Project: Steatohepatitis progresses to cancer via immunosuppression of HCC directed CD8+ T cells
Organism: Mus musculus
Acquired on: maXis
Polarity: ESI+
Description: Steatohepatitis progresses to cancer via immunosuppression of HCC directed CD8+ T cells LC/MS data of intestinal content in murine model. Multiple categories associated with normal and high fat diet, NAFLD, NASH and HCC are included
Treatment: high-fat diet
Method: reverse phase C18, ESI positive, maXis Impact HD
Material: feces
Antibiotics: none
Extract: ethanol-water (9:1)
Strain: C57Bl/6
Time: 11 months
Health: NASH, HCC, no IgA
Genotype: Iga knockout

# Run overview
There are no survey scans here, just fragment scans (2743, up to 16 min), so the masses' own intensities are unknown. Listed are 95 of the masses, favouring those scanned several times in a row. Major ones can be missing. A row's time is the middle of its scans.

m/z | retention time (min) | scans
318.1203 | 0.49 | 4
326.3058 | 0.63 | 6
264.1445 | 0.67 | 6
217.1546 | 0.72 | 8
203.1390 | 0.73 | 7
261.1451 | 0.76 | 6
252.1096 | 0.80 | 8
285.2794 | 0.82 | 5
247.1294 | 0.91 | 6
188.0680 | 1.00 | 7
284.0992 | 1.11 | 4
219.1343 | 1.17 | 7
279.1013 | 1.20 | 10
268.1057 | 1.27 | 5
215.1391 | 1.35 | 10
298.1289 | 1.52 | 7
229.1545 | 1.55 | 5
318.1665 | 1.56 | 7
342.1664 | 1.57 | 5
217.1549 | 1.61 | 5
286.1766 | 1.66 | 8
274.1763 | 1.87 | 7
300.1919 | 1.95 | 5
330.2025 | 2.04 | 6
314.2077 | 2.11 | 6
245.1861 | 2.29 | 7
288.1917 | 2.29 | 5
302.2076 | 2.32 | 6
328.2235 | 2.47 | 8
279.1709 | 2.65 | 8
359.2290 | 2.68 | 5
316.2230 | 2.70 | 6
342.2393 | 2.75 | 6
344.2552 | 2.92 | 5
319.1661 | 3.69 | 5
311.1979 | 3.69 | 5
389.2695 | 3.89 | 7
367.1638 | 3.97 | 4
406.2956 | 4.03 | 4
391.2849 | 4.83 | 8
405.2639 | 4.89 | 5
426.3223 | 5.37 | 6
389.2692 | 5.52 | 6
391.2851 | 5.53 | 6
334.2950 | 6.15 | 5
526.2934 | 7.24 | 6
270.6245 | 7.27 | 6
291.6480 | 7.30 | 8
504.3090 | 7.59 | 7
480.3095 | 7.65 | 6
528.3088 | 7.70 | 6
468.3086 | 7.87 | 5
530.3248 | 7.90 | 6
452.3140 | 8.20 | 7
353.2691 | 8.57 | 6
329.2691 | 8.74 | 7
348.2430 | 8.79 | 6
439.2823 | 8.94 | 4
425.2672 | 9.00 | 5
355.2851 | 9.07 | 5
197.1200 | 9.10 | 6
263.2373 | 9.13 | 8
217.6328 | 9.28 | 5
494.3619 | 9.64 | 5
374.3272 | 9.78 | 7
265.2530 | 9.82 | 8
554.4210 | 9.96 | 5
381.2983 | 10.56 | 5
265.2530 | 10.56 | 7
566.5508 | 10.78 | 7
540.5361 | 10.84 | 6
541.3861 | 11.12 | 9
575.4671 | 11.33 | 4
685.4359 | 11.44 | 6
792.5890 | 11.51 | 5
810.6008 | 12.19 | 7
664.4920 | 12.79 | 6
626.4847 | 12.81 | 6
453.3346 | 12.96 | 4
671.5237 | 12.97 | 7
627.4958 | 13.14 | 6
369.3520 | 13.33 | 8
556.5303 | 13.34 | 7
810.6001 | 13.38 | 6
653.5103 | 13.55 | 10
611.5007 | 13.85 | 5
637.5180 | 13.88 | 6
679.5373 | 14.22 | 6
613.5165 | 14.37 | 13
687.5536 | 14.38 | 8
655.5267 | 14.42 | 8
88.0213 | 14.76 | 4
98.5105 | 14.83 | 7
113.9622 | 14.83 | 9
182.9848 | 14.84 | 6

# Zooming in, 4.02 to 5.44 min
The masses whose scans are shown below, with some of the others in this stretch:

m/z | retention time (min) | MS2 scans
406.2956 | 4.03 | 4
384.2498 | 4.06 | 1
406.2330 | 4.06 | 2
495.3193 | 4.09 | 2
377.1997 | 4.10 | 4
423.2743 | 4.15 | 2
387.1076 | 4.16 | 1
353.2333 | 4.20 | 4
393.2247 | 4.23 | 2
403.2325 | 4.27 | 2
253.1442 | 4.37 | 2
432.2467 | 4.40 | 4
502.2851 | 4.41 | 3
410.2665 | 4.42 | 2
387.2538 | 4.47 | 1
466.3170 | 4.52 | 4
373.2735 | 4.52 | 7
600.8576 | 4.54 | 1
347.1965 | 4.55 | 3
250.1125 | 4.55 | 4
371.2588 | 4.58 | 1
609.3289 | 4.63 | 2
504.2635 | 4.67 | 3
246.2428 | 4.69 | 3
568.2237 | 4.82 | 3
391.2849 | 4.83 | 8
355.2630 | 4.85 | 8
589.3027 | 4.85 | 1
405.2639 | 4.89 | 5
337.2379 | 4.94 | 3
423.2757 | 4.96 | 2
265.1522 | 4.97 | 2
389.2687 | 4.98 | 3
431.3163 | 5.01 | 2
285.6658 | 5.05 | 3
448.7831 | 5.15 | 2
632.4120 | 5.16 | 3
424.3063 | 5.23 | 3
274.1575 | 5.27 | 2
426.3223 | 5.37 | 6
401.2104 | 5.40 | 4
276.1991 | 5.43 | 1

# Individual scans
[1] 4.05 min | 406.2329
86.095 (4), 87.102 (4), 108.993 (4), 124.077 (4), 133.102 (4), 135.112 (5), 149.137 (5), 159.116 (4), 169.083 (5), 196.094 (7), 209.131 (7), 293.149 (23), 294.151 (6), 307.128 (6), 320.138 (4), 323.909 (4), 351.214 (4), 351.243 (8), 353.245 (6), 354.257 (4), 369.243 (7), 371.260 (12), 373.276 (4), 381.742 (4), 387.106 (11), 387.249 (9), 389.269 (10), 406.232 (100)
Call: Best ion formula, uncertain: C19H33N3NaO5+. This ion alone may not settle the call.

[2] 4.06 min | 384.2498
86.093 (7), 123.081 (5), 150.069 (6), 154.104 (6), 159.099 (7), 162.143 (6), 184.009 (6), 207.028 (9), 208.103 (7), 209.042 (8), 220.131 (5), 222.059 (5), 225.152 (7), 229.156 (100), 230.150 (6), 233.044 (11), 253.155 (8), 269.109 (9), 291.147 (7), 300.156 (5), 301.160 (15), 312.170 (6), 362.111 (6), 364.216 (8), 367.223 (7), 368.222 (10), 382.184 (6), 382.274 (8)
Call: Best ion formula, uncertain: C19H34N3O5+.

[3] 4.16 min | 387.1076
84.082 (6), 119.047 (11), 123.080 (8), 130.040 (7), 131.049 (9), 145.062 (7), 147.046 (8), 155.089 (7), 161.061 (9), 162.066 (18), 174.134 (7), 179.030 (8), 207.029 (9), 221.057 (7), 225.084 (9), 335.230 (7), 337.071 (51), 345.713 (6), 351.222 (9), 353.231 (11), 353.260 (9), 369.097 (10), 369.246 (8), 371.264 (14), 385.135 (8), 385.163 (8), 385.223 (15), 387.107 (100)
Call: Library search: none. No confident formula. Fragments with one fitting formula: 174.134 C6H16N5O+, 123.080 C8H11O+.

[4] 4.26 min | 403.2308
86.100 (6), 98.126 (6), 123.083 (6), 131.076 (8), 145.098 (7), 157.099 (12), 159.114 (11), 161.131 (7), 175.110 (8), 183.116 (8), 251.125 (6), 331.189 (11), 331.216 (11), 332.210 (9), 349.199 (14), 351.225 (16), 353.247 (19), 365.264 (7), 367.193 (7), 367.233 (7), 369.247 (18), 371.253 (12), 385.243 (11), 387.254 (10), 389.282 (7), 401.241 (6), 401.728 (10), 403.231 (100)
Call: Best ion formula, uncertain: C24H35O3S+. This scan alone may not settle the call.

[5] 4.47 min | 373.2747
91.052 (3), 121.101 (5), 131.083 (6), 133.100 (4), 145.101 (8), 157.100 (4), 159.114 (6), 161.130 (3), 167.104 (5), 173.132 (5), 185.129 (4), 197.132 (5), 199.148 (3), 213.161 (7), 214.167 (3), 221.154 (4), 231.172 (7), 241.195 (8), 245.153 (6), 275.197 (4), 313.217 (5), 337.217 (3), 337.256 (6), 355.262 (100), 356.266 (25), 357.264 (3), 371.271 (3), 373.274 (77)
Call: Ion formula C24H37O3+; adduct and structure open. Confidence 1.00. Class: Steroids and steroid derivatives.

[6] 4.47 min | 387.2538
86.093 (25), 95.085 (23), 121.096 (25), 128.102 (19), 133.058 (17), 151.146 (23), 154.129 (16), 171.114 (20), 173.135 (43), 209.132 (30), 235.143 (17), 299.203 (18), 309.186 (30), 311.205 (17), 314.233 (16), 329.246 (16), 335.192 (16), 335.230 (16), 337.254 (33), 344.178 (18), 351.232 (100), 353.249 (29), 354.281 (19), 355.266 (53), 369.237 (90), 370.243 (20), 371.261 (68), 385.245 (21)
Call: Best ion formula, uncertain: C24H35O4+. Some main peaks are unassigned, so the spectrum may be mixed.

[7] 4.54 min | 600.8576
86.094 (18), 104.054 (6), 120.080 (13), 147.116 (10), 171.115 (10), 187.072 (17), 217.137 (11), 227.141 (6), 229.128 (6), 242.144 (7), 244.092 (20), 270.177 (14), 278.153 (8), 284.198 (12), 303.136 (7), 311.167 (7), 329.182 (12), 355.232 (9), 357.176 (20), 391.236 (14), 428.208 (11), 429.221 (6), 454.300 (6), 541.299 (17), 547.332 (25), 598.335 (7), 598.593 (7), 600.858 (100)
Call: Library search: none. No confident formula. Fragments with one fitting formula: 120.080 C8H10N+. Often a marker: 120.080 (phenylalanine immonium); isomers are possible.

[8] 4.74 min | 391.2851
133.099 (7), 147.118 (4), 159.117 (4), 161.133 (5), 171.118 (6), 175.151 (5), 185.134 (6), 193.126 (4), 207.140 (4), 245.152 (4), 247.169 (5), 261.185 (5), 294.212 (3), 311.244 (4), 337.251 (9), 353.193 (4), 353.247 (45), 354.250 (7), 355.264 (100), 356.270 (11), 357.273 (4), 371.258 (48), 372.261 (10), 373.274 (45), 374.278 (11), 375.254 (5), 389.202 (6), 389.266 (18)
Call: Ion formula C24H39O4+; adduct and structure open. Confidence 1.00.

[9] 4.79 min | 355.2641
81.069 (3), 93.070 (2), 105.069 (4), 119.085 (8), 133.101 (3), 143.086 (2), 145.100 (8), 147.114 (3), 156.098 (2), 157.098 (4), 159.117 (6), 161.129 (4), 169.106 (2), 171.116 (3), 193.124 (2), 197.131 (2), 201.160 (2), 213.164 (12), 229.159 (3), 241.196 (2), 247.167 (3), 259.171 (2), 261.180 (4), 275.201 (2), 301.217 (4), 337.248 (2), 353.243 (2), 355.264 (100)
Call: Ion formula C24H35O2+; adduct and structure open. Confidence 0.99.

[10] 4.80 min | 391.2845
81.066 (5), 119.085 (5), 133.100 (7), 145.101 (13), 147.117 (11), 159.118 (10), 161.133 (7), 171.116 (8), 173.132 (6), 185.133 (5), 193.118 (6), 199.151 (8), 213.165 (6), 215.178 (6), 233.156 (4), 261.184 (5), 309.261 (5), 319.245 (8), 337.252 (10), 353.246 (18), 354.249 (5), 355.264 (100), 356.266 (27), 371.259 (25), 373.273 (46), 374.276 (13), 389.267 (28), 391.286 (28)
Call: Ion formula C24H39O4+; adduct and structure open. Confidence 1.00. Class: Steroids and steroid derivatives.

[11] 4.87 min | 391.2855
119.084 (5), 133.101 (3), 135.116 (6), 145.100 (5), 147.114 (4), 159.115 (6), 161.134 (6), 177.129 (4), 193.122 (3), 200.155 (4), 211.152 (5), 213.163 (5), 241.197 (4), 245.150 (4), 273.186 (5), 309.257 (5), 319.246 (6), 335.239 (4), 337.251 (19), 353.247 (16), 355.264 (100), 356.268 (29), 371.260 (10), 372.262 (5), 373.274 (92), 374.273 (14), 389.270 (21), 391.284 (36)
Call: Ion formula C24H39O4+; adduct and structure open. Confidence 1.00.

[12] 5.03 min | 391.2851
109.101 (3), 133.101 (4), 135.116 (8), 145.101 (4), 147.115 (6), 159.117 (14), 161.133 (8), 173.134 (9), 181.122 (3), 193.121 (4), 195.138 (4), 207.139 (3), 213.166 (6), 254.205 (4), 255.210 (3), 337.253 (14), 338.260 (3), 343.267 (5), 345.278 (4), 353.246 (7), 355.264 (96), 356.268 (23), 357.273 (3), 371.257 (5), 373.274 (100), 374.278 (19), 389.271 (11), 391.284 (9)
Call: Ion formula C24H39O4+; adduct and structure open. Confidence 1.00. Class: Steroids and steroid derivatives.

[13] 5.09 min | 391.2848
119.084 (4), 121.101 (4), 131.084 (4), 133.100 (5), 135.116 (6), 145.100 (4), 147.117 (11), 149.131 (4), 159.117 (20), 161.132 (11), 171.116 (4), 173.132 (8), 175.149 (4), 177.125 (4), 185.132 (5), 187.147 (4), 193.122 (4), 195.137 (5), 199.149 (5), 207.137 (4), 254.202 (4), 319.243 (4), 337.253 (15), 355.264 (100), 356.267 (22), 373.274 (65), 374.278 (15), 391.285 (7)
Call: Ion formula C24H39O4+; adduct and structure open. Confidence 1.00.

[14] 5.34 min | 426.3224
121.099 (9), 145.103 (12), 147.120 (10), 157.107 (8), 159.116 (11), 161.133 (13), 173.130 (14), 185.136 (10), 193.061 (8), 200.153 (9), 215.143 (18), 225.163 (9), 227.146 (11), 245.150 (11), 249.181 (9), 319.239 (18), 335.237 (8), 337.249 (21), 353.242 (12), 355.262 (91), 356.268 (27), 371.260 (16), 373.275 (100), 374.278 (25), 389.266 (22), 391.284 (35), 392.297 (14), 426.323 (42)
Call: Ion formula C24H44NO5+; adduct and structure open.

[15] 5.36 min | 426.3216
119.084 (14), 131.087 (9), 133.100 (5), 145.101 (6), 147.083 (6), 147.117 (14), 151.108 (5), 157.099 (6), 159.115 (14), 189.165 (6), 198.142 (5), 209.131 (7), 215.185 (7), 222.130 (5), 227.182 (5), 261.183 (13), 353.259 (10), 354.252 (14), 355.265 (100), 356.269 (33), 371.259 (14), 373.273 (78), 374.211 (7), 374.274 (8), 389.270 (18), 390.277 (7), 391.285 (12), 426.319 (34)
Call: Ion formula C24H44NO5+; adduct and structure open. This scan alone may not settle the call.

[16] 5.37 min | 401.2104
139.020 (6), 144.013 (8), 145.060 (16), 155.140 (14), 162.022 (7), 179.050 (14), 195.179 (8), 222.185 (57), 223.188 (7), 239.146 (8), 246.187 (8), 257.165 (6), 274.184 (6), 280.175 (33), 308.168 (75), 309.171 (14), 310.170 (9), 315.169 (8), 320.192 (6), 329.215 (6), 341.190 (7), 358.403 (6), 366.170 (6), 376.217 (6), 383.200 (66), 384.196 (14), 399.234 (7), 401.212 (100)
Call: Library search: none. No confident formula. Fragments with one fitting formula: 145.060 C5H9N2O3+.

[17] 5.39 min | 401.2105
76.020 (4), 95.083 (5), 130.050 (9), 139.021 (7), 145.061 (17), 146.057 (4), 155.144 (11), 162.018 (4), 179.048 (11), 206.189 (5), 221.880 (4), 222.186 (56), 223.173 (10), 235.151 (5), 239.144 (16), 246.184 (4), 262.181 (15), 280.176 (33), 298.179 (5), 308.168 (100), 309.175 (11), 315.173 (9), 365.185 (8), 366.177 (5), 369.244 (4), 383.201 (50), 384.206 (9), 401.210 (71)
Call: Ion formula C19H33N2O5S+; adduct and structure open. This scan alone may not settle the call.

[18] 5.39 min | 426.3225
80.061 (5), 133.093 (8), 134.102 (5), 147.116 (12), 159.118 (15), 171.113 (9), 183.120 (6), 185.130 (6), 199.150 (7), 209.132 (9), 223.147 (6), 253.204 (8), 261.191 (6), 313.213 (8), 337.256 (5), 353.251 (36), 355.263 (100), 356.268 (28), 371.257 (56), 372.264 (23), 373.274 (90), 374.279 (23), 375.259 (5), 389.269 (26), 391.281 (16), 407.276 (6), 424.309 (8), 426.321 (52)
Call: [M+NH4]+ of C24H40O5; probably cholic acid, CC(CCC(=O)O)C1CCC2C3C(O)CC4CC(O)CCC4(C)C3CC(O)C12C or a near isomer. Confidence 0.77. Class: Steroids and steroid derivatives.
Structure candidates for C24H40O5 [M+NH4]+, most likely first: cholic acid, CC(CCC(=O)O)C1CCC2C3C(O)CC4CC(O)CCC4(C)C3CC(O)C12C, p=0.14 | Muricholic acid, CC(CCC(=O)O)C1CCC2C3C(O)C(O)C4CC(O)CCC4(C)C3CCC12C, p=0.06 | 1,3,12-Trihydroxycholan-24-oic acid, CC(CCC(=O)O)C1CCC2C3CCC4CC(O)CC(O)C4(C)C3CC(O)C12C, p=0.04 | none of these, p=0.76

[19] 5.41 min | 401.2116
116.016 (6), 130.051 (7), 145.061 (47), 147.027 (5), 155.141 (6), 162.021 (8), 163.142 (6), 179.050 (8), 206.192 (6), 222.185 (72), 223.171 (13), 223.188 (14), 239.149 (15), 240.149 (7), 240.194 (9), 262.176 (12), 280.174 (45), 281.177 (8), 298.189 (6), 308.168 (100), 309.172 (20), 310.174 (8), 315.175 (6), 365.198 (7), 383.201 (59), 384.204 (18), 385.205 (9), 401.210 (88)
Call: C19H33N2O5S+; most likely C19H32N2O5S as [M+H]+. No structure assigned. Confidence 0.79.

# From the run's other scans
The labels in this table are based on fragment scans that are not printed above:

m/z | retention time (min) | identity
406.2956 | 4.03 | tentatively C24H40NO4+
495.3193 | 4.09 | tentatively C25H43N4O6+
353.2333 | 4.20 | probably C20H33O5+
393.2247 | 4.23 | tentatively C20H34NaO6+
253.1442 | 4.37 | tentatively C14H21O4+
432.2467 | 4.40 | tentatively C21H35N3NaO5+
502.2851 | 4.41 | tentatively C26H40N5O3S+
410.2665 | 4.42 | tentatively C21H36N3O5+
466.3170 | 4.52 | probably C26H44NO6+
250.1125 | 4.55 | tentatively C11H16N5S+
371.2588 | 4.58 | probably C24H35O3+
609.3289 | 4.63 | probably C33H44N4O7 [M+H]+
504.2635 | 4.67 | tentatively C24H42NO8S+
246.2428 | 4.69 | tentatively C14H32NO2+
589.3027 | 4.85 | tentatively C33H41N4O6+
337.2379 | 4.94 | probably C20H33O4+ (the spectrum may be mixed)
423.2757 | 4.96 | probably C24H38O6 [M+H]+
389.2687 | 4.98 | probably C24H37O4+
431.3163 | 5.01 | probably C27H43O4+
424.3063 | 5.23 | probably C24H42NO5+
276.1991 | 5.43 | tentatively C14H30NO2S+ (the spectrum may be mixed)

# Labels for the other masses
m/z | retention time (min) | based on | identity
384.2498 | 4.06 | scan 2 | tentatively C19H34N3O5+
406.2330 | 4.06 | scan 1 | tentatively C19H33N3NaO5+
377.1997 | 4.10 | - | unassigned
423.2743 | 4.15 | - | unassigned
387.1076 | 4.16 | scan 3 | unassigned
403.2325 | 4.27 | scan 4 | tentatively C24H35O3S+
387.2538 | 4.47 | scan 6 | tentatively C24H35O4+ (the spectrum may be mixed)
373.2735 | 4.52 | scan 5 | C24H37O3+
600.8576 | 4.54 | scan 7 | unassigned
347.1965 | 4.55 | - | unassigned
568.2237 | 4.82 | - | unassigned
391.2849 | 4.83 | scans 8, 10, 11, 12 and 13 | C24H39O4+
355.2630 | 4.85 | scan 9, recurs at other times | C24H35O2+ (perhaps background, or a peak's tail)
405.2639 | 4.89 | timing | probably [M+H-H2O]+ of the molecule that gives 423.2757 (C24H38O6)
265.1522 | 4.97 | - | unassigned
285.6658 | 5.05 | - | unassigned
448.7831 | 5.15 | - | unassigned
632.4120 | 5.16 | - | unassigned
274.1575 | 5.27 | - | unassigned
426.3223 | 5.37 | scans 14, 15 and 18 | likely cholic acid or an isomer, C24H40O5 [M+NH4]+
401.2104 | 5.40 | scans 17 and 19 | probably C19H32N2O5S [M+H]+

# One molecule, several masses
- At 4.96 min, 2 masses probably come from one molecule, C24H38O6: 423.2757 [M+H]+ and 405.2639 [M+H-H2O]+.